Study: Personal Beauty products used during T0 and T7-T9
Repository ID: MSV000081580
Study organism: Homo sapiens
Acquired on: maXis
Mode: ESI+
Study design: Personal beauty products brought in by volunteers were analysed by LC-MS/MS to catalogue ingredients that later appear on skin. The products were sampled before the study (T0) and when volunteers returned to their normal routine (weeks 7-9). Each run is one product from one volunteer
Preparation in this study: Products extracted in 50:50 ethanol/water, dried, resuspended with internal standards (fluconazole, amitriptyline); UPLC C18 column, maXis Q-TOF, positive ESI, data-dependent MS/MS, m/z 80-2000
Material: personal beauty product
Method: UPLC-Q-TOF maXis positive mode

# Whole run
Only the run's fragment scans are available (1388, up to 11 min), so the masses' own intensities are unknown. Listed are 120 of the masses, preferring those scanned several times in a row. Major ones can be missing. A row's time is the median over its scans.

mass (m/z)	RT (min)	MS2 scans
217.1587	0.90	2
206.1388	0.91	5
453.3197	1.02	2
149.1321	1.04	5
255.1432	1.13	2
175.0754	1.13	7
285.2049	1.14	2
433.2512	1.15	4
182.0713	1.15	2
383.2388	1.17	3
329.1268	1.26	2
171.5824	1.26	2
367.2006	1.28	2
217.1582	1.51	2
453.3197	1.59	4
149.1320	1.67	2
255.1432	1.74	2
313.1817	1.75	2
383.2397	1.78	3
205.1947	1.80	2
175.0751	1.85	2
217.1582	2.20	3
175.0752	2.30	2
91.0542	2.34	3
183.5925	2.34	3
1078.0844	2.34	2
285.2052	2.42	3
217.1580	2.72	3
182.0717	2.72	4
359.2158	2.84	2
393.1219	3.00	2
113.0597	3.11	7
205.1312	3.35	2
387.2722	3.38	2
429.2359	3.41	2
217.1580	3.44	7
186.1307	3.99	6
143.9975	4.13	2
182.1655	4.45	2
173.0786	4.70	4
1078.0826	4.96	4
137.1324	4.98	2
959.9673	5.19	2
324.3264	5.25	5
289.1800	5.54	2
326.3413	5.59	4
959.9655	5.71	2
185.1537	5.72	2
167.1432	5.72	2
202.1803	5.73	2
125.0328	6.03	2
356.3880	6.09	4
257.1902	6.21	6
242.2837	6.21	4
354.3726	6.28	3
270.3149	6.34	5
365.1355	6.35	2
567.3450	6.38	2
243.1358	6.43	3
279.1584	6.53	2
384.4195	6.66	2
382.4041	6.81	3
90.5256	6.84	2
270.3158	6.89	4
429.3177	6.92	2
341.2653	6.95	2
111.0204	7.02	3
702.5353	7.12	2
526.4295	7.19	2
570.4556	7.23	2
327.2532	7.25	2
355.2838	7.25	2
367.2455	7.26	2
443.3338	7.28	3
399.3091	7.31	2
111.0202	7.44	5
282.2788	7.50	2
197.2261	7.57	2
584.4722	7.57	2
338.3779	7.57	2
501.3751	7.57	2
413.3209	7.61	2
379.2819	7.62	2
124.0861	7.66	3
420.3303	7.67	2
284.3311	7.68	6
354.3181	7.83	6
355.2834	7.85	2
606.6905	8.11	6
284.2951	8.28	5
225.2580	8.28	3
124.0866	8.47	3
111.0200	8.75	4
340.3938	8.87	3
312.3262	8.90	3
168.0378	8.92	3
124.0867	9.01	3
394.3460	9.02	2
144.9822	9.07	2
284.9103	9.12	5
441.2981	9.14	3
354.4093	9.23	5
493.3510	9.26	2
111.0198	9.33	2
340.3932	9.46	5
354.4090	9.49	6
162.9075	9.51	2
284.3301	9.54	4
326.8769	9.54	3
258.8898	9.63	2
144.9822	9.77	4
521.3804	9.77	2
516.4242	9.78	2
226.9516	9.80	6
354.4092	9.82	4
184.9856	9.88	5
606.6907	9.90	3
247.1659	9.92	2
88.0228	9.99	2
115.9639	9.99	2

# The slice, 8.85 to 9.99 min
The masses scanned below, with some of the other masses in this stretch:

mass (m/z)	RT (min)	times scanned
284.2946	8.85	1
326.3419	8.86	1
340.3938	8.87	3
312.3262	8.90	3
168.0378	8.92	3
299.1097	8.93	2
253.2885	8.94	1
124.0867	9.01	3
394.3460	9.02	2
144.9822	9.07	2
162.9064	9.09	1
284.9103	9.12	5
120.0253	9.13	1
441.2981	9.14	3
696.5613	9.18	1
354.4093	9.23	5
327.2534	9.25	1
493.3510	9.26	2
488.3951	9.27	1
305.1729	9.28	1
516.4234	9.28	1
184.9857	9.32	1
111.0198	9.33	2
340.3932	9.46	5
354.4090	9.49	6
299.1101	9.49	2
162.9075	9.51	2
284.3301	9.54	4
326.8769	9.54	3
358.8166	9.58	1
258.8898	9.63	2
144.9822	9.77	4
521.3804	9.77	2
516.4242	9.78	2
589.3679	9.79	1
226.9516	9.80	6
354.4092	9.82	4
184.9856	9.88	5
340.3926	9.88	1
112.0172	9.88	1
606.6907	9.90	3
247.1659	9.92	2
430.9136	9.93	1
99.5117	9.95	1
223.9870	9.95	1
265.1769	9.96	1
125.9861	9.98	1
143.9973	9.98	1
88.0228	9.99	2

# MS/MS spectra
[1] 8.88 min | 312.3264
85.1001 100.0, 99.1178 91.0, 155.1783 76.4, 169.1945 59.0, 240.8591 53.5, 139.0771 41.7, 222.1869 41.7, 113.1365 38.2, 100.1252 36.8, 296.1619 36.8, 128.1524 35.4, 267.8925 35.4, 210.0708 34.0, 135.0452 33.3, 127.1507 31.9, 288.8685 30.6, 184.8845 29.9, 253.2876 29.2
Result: Ion formula probably C20H42NO+.

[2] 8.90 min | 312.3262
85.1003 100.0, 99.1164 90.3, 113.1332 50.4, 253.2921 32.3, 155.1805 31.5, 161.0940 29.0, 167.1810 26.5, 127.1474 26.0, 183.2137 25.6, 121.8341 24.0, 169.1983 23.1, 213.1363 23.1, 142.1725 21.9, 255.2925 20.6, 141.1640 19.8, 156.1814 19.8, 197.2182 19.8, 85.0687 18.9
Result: Ion formula probably C20H42NO+. A better scan would help confirm this.
Assigned peaks: 155.1805 C11H23+ loss of C9H19NO; 141.1640 C10H21+ loss of C10H21NO; 127.1474 C9H19+ loss of C11H23NO; 113.1332 C8H17+ loss of C12H25NO; 99.1164 C7H15+; 85.1003 C6H13+

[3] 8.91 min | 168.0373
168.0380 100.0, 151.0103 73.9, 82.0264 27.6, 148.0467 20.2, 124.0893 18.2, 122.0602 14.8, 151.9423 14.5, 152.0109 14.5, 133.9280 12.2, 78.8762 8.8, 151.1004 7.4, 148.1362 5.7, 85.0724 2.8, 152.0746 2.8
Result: Tentative formulas, best first: C4H7N3NaO3+, score 0.10. Neutral losses: NH3 to 151.0103.

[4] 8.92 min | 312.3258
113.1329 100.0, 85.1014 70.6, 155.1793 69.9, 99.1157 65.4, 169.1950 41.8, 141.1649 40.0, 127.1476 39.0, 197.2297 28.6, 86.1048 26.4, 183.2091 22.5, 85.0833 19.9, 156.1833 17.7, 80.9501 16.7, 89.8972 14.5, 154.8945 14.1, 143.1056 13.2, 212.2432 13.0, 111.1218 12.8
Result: Composition C20H42NO+; not identified further.
Assigned peaks: 183.2091 C13H27+ loss of C7H15NO; 169.1950 C12H25+ loss of C8H17NO; 155.1793 C11H23+ loss of C9H19NO; 141.1649 C10H21+ loss of C10H21NO; 127.1476 C9H19+ loss of C11H23NO; 113.1329 C8H17+ loss of C12H25NO; 99.1157 C7H15+; 85.1014 C6H13+

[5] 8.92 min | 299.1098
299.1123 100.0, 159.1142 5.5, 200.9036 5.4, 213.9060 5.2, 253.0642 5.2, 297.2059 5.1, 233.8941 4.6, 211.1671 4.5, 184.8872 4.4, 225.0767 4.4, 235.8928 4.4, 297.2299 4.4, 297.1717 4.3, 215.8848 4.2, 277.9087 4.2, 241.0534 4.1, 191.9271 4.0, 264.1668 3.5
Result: [M+Na]+ of C12H20O7; best candidate, uncertain: Triethyl citrate, CCOC(=O)CC(O)(CC(=O)OCC)C(=O)OCC.

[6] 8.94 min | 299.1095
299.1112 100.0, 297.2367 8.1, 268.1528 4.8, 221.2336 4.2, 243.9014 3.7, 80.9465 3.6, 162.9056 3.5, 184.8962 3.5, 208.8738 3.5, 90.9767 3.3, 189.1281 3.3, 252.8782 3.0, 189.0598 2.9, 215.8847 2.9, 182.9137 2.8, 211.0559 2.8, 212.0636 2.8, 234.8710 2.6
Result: Ion formula probably C12H20NaO7+. A better scan would help confirm this.

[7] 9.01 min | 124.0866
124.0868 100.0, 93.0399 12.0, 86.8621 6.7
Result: Ion formula probably C6H10N3+. A better scan would help confirm this.

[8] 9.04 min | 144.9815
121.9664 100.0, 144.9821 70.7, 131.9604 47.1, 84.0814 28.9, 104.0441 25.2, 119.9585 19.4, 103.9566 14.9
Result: Reads as inorganic or metal-containing ion. A better scan would help confirm this.

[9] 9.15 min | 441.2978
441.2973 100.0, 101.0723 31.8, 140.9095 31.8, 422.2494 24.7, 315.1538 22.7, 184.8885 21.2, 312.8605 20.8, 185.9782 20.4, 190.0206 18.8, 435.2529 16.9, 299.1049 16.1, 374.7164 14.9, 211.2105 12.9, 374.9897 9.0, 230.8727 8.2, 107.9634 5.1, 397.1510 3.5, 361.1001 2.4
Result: Ion formula probably C26H42NaO4+. Another ion of the same compound would help confirm this. Some main peaks are unassigned, so the spectrum may be mixed.

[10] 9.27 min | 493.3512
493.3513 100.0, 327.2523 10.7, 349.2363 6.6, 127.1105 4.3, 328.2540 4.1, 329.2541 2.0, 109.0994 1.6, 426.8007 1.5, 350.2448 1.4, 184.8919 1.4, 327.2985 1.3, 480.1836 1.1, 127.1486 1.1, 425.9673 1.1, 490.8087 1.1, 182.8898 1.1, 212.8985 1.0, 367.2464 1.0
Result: Ion formula probably C27H50NaO6+.
Assigned peaks: 493.3513 precursor; 349.2363 C19H34NaO4+ loss of C8H16O2; 127.1486 C9H19+; 127.1105 C8H15O+

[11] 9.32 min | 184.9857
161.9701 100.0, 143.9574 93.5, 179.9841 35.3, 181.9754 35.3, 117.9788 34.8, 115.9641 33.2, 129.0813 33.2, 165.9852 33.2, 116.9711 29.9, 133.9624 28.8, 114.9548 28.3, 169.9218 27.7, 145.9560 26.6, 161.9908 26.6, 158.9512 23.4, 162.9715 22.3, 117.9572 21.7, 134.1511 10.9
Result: Reads as inorganic or metal-containing ion. A better scan would help confirm this.

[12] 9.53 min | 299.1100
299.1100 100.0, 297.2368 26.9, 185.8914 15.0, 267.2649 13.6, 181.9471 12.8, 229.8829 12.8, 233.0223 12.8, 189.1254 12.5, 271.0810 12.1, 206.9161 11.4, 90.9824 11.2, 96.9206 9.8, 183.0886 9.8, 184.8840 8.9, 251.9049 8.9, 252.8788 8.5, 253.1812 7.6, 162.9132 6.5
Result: Composition C12H20NaO7+; not identified further. Another ion of the same compound would help confirm this.

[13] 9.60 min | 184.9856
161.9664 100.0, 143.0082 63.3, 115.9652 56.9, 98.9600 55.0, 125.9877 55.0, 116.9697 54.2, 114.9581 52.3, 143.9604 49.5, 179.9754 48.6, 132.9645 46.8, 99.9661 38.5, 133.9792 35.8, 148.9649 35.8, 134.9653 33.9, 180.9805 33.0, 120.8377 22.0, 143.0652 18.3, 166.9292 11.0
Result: Reads as inorganic or metal-containing ion. A better scan would help confirm this.

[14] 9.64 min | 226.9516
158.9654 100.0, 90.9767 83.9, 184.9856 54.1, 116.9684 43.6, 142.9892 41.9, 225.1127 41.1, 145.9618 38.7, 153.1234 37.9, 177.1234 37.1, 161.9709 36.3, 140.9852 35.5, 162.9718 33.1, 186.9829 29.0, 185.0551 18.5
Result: Reads as salt cluster ion. A better scan would help confirm this.

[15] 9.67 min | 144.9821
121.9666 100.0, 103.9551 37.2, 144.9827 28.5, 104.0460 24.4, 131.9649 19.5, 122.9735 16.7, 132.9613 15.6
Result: Reads as inorganic or metal-containing ion.

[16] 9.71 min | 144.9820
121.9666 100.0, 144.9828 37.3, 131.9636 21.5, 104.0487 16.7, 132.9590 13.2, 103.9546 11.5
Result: Reads as inorganic or metal-containing ion.

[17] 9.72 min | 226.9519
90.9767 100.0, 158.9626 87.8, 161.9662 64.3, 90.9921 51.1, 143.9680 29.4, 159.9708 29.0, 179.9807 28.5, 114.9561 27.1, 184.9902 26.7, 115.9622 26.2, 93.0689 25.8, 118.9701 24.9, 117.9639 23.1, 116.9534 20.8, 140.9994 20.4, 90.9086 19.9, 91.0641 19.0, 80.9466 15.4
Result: Reads as salt cluster ion. A better scan would help confirm this.

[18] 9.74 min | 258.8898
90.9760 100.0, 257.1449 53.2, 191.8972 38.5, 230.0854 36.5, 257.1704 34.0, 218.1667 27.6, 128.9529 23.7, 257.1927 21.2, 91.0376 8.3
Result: Reads as inorganic or metal-containing ion. A better scan would help confirm this.

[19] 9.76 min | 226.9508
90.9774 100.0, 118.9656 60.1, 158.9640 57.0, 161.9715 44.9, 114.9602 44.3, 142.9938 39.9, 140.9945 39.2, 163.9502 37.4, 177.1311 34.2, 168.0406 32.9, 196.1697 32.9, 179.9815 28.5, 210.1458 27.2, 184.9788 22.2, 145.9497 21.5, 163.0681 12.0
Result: Reads as salt cluster ion. A better scan would help confirm this.

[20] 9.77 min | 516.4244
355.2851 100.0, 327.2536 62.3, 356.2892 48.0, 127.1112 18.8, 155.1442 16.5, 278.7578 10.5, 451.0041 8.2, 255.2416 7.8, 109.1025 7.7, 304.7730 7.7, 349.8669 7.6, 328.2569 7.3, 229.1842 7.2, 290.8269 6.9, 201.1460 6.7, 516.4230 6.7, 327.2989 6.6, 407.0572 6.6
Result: Likely formula C29H54O6 ([M+NH4]+, ion C29H58NO6+). Class: Glycerolipids.
Assigned peaks: 516.4230 precursor; 355.2851 C21H39O4+ loss of C8H19NO2; 327.2536 C19H35O4+ loss of C10H23NO2; 155.1442 C10H19O+; 127.1112 C8H15O+; 109.1025 C8H13+

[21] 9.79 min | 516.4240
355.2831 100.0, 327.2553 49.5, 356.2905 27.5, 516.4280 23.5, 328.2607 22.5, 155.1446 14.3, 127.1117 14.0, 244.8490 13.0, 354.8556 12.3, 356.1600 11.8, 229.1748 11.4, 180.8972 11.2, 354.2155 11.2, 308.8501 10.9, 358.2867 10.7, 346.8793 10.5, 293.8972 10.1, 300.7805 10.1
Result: Ion formula probably C29H58NO6+.
Assigned peaks: 516.4280 precursor; 355.2831 C21H39O4+ loss of C8H19NO2; 327.2553 C19H35O4+ loss of C10H23NO2; 127.1117 C8H15O+

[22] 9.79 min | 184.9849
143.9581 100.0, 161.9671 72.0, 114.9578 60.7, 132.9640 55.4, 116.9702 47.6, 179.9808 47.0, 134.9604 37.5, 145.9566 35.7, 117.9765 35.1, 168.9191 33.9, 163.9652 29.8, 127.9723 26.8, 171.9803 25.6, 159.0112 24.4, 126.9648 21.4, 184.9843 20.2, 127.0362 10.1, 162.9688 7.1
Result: Reads as inorganic or metal-containing ion.

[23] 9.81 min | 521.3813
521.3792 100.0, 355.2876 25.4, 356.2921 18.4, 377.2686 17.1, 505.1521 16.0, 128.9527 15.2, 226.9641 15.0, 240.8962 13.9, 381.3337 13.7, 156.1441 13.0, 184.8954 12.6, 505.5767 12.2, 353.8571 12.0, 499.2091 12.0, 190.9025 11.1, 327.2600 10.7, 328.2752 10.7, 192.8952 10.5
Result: Comes out with scan 20, and together they fit one molecule, C29H54O6, as [M+NH4]+ there and [M+Na]+ here. So this ion is probably C29H54NaO6+.

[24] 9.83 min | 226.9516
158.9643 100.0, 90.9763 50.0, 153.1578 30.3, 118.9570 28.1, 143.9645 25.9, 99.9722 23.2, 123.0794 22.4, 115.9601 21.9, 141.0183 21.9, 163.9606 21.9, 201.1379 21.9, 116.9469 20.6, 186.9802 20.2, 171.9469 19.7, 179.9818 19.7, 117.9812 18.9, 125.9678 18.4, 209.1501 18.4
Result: Reads as salt cluster ion. A better scan would help confirm this.

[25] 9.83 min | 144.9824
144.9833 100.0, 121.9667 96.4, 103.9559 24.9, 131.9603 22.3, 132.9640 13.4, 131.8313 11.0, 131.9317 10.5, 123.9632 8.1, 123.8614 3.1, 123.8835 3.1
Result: Reads as inorganic or metal-containing ion.

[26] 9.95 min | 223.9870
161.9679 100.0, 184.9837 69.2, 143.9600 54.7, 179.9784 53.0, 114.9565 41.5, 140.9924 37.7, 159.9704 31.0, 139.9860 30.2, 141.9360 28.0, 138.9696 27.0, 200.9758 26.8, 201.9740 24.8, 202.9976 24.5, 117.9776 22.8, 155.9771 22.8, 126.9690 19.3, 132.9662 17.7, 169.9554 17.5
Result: Neutral losses: 3 H2O to 169.9554, CH2O2 + H2O to 159.9704.

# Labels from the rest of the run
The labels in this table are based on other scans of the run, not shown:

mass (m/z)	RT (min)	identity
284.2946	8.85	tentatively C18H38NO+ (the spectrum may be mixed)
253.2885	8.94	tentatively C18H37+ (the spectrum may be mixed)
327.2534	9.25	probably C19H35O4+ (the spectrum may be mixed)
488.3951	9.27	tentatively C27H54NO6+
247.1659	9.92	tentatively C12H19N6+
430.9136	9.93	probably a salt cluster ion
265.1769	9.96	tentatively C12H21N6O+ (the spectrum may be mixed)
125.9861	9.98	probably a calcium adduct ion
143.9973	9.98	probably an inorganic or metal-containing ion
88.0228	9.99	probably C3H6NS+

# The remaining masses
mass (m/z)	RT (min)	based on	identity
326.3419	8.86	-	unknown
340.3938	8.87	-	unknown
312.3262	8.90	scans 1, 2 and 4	tentatively C20H42NO+
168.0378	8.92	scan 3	unknown
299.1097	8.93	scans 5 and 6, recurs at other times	tentatively Triethyl citrate, C12H20O7 [M+Na]+, usually a lab contaminant (perhaps background, or a peak's tail)
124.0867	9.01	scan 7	tentatively C6H10N3+
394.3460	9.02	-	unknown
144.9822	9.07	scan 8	probably an inorganic or metal-containing ion
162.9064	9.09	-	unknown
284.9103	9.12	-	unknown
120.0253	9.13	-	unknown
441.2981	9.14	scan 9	tentatively C26H42NaO4+ (the spectrum may be mixed)
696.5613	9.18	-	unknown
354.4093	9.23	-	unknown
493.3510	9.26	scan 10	tentatively C27H50NaO6+
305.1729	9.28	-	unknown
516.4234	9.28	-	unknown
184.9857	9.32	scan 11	probably an inorganic or metal-containing ion
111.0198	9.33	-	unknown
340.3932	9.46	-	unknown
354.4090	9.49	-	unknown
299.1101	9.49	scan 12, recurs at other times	probably C12H20NaO7+ (perhaps background, or a peak's tail)
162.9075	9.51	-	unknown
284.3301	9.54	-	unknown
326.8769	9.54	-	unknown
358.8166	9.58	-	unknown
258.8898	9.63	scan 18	probably an inorganic or metal-containing ion
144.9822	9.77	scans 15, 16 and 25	probably an inorganic or metal-containing ion
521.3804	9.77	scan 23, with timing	probably [M+Na]+ of the molecule that gives 516.4242 (C29H54O6)
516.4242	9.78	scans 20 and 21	probably C29H54O6 [M+NH4]+
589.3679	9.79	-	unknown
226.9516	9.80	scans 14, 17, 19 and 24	probably a salt cluster ion
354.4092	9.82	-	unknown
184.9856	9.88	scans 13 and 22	probably an inorganic or metal-containing ion
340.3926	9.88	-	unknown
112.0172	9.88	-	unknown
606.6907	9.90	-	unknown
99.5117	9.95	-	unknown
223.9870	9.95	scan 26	unknown

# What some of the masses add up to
- At 9.78 min, 2 masses probably come from one molecule, C29H54O6: 516.4242 [M+NH4]+ and 521.3804 [M+Na]+.